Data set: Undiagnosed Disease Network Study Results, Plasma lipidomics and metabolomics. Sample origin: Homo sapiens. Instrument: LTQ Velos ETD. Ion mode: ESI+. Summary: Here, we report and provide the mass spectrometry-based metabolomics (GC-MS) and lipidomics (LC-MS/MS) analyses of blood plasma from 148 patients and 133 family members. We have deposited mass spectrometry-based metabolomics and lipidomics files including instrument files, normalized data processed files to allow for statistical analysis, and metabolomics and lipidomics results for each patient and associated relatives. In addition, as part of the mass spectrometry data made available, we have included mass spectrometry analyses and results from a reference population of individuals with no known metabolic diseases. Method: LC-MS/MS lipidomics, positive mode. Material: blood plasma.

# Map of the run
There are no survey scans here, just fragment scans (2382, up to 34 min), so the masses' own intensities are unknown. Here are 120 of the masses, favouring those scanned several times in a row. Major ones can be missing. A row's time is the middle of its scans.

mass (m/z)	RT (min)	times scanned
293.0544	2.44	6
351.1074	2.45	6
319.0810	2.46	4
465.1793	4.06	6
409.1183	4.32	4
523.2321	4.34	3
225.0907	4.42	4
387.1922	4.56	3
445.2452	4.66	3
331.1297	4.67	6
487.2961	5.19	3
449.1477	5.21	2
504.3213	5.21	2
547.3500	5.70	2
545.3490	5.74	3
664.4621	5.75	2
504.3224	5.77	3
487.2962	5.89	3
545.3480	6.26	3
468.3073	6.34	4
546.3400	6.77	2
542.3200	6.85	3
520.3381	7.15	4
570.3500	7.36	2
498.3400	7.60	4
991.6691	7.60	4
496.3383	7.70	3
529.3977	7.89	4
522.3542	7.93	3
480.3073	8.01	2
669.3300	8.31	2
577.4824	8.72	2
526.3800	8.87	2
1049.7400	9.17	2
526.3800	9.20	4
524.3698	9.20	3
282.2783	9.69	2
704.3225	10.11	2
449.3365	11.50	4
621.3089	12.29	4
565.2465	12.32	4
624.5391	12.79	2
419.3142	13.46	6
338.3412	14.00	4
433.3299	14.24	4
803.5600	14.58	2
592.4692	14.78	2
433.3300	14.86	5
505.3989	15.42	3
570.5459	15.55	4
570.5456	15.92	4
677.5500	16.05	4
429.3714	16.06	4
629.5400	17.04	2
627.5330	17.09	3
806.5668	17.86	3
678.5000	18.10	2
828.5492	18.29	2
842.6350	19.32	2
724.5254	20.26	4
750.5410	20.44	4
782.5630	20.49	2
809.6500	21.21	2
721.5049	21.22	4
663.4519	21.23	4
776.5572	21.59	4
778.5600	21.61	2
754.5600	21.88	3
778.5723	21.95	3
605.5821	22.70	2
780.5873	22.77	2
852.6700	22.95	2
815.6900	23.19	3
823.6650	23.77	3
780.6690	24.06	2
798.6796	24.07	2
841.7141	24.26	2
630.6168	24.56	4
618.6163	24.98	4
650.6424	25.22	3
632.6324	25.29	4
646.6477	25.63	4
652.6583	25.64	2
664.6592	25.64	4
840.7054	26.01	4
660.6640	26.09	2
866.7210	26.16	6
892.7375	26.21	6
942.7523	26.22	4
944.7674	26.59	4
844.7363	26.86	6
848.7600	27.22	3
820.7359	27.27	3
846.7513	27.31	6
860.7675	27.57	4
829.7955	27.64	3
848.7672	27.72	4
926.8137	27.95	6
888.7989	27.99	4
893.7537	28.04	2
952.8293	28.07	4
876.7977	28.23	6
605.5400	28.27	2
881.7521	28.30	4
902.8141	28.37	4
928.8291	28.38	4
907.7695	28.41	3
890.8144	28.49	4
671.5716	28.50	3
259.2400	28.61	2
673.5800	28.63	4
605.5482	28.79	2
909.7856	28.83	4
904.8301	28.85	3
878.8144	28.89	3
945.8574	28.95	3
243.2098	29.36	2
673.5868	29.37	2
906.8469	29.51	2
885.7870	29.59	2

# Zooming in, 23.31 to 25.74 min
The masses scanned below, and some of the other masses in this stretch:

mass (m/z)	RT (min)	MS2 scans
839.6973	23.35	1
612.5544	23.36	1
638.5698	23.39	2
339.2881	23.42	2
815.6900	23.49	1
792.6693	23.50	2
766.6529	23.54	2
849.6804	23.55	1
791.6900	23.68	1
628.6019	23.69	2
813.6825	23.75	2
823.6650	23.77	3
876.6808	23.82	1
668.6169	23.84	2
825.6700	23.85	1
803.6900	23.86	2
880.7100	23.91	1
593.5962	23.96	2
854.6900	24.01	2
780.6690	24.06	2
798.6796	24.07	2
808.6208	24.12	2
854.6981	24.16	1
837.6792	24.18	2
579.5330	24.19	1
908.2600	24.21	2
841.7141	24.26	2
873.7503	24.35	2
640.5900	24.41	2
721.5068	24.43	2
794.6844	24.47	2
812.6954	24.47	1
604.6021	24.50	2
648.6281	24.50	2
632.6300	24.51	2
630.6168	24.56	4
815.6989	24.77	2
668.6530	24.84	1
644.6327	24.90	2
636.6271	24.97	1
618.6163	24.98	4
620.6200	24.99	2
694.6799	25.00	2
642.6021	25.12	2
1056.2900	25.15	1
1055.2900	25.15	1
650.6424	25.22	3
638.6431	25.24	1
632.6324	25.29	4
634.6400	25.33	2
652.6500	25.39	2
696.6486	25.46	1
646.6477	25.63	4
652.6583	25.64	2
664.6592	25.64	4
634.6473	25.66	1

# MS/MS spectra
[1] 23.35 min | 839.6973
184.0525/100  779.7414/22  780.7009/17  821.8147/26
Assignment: Probably SM 44:3;O2, C49H95N2O6P, as [M+H]+. This scan alone may not settle the call.
Fragment ions: 780.7009 C48H95NO4P+

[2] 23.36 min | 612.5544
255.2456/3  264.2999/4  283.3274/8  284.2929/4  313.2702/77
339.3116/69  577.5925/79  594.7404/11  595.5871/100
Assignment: Best ion formula, uncertain: C37H74NO5+.

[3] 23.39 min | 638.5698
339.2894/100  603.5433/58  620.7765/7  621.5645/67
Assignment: Ion C39H76NO5+, likely [M+NH4]+ of C39H72O5; structure open.

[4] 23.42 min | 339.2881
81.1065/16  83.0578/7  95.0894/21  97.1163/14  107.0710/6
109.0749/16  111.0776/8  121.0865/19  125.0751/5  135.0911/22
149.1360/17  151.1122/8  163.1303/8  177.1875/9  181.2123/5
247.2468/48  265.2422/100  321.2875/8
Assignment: Ion formula C21H39O3+; adduct and structure open. This scan alone may not settle the call.

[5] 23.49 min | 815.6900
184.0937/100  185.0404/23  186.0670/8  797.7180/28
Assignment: Best ion formula, uncertain: C47H94N2O6P+. What was isolated is the M+2 isotope of that ion.

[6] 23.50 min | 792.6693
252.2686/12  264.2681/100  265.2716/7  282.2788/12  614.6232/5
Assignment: Probably HexCer 42:2;O2, C48H91NO8, as [M+H-H2O]+.
Fragment ions: 614.6232 C42H80NO+ | 282.2788 C18H36NO+ | 264.2681 C18H34N+ | 252.2686 C17H34N+

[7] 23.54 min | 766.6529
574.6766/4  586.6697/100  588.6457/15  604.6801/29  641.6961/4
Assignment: Ion formula C46H88NO7+; adduct and structure open. This scan alone may not settle the call. Some main peaks are unassigned, so the spectrum may be mixed.

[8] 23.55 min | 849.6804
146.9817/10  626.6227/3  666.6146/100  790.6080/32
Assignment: Lipid SM 43:2;O2 (C48H95N2O6P, [M+Na]+); chains and positions are not fixed.
Fragment ions: 790.6080 C45H86NNaO6P+ | 146.9817 C2H5NaO4P+

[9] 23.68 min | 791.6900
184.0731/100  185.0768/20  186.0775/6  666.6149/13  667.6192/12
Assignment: Tentatively the lipid PE-Cer 43:0;O2 (C45H93N2O6P, [M+H]+). What was isolated is the M+2 isotope of that ion.

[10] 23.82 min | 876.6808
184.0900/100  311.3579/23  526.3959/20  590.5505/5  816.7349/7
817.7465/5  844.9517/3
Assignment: Best ion formula, uncertain: C52H95NO7P+. This scan alone may not settle the call.

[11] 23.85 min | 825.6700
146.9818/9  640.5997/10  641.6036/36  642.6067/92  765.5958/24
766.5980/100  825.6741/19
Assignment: Best ion formula, uncertain: C46H93N2NaO6P+. What was isolated is the M+2 isotope of that ion.

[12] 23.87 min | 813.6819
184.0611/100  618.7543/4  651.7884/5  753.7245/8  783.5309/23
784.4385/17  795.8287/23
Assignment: Best ion formula, uncertain: C47H94N2O6P+.

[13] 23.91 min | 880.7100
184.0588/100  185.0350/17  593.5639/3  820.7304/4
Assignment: Best ion formula, uncertain: C52H99NO7P+. This scan alone may not settle the call.

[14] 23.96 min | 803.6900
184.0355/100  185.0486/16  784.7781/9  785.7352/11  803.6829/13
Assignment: Best ion formula, uncertain: C46H94N2O6P+. What was isolated is the M+2 isotope of that ion.

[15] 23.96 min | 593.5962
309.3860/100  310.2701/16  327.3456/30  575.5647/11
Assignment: Best ion formula, uncertain: C38H77N2O2+. This scan alone may not settle the call. Some main peaks are unassigned, so the spectrum may be mixed.

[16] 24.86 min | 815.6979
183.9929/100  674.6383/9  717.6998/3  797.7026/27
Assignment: Ion formula C47H96N2O6P+; adduct and structure open. This scan alone may not settle the call.

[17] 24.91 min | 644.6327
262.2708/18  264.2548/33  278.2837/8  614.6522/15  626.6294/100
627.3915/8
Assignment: Ion formula C43H82NO2+; adduct and structure open. This scan alone may not settle the call.

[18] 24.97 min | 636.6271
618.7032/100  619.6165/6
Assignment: Best ion formula, uncertain: C41H82NO3+. This scan alone may not settle the call. Some main peaks are unassigned, so the spectrum may be mixed.

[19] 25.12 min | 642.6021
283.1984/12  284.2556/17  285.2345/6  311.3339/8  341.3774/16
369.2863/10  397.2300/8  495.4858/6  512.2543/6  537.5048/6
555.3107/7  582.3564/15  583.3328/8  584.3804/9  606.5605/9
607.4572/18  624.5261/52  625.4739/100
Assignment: Ion formula C39H80NO5+; adduct and structure open. This scan alone may not settle the call.

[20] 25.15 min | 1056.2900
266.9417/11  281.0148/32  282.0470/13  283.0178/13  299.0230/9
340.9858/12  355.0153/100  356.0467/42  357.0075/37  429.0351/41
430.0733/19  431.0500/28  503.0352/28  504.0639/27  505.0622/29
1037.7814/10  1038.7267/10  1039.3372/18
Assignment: Reads as siloxane background ion. This scan alone may not settle the call.

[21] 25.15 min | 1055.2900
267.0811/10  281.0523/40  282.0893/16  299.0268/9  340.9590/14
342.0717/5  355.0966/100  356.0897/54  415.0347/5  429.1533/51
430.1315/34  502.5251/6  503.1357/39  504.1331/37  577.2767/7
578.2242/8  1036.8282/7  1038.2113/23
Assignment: Reads as siloxane background ion. This scan alone may not settle the call.

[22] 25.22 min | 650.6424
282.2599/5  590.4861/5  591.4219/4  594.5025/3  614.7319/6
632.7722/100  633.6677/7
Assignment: Ion formula C42H84NO3+; adduct and structure open. This scan alone may not settle the call.

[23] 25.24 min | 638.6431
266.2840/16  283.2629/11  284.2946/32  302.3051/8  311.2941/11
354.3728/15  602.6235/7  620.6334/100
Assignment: Probably Cer 41:0;O2, C41H83NO3, as [M+H]+.
Fragment ions: 620.6334 C41H82NO2+ | 602.6235 C41H80NO+ | 354.3728 C23H48NO+ | 311.2941 C20H39O2+ | 302.3051 C18H40NO2+ | 284.2946 C18H38NO+ | 283.2629 C18H35O2+ | 266.2840 C18H36N+

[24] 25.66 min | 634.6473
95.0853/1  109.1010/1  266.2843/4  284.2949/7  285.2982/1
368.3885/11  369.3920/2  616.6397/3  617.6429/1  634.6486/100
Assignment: Ion formula C42H84NO2+; adduct and structure open. Class: Sphingolipids.
Fragment ions: 634.6486 precursor | 616.6397 C42H82NO+ | 368.3885 C24H50NO+ | 284.2949 C18H38NO+ | 266.2843 C18H36N+ | 109.1010 C8H13+ | 95.0853 C7H11+

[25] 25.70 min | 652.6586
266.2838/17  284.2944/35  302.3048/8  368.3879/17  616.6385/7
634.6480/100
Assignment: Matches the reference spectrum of Cer 42:0;O2: C42H85NO3, ion [M+H]+.
Fragment ions: 634.6480 C42H84NO2+ | 616.6385 C42H82NO+ | 368.3879 C24H50NO+ | 302.3048 C18H40NO2+ | 284.2944 C18H38NO+ | 266.2838 C18H36N+

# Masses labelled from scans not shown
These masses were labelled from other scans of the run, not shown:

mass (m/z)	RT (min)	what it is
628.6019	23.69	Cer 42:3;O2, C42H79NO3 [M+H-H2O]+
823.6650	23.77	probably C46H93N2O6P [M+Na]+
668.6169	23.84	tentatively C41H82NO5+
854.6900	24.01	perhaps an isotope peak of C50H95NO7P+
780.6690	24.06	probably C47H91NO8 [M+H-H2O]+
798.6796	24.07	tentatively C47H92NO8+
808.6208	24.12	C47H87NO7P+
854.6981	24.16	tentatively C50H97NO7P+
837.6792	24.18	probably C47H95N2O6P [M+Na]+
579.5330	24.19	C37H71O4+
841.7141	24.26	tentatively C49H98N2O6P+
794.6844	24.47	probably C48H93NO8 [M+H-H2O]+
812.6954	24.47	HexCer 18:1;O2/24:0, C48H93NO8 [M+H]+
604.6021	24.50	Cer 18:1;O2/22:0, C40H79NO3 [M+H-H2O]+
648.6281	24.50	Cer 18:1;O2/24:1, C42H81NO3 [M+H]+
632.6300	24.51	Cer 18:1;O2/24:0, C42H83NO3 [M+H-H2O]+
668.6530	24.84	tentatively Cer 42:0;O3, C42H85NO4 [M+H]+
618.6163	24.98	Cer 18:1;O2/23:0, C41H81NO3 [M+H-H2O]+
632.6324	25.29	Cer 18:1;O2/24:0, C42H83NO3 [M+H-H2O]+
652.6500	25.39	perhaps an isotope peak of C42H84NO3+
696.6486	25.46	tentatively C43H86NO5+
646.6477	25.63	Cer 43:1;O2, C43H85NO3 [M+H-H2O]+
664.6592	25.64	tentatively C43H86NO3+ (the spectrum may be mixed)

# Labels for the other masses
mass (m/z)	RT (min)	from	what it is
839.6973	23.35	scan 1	likely SM 44:3;O2, C49H95N2O6P [M+H]+
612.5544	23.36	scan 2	tentatively C37H74NO5+
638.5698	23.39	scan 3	probably C39H72O5 [M+NH4]+
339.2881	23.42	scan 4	probably C21H39O3+
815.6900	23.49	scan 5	perhaps an isotope peak of C47H94N2O6P+
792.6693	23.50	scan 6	likely HexCer 42:2;O2, C48H91NO8 [M+H-H2O]+
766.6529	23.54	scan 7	probably C46H88NO7+ (the spectrum may be mixed)
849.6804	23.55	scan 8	SM 43:2;O2, C48H95N2O6P [M+Na]+
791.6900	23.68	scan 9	perhaps an isotope peak of C45H94N2O6P+
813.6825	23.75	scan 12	tentatively C47H94N2O6P+
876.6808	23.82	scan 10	tentatively C52H95NO7P+
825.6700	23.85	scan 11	perhaps an isotope peak of C46H93N2NaO6P+
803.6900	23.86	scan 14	perhaps an isotope peak of C46H94N2O6P+
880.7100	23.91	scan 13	tentatively C52H99NO7P+
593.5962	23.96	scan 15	tentatively C38H77N2O2+ (the spectrum may be mixed)
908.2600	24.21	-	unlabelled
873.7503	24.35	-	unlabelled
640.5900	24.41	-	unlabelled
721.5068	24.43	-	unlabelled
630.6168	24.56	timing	probably [M+H-H2O]+ of the molecule that gives 648.6281 (Cer 18:1;O2/24:1)
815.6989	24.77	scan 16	probably C47H96N2O6P+
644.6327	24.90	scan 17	probably C43H82NO2+
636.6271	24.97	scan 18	tentatively C41H82NO3+ (the spectrum may be mixed)
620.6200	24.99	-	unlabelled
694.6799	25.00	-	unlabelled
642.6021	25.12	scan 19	probably C39H80NO5+
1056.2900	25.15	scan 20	probably a siloxane background ion
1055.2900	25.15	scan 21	probably a siloxane background ion
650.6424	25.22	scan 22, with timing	probably [M+H]+ of the molecule that gives 632.6324 (Cer 18:1;O2/24:0)
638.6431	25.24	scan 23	likely Cer 41:0;O2, C41H83NO3 [M+H]+
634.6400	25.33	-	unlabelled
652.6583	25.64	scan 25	putatively Cer 42:0;O2, C42H85NO3 [M+H]+
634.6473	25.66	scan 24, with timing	probably [M+H-H2O]+ of the molecule that gives 652.6583 (putatively Cer 42:0;O2)

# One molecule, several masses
- At 24.50 min, 2 masses probably come from one molecule, Cer 18:1;O2/24:1 (C42H81NO3): 648.6281 [M+H]+ and 630.6168 [M+H-H2O]+.
- At 25.29 min, 2 masses probably come from one molecule, Cer 18:1;O2/24:0 (C42H83NO3): 632.6324 [M+H-H2O]+ and 650.6424 [M+H]+.
- At 25.64 min, 2 masses probably come from one molecule, putatively Cer 42:0;O2 (C42H85NO3): 652.6583 [M+H]+ and 634.6473 [M+H-H2O]+.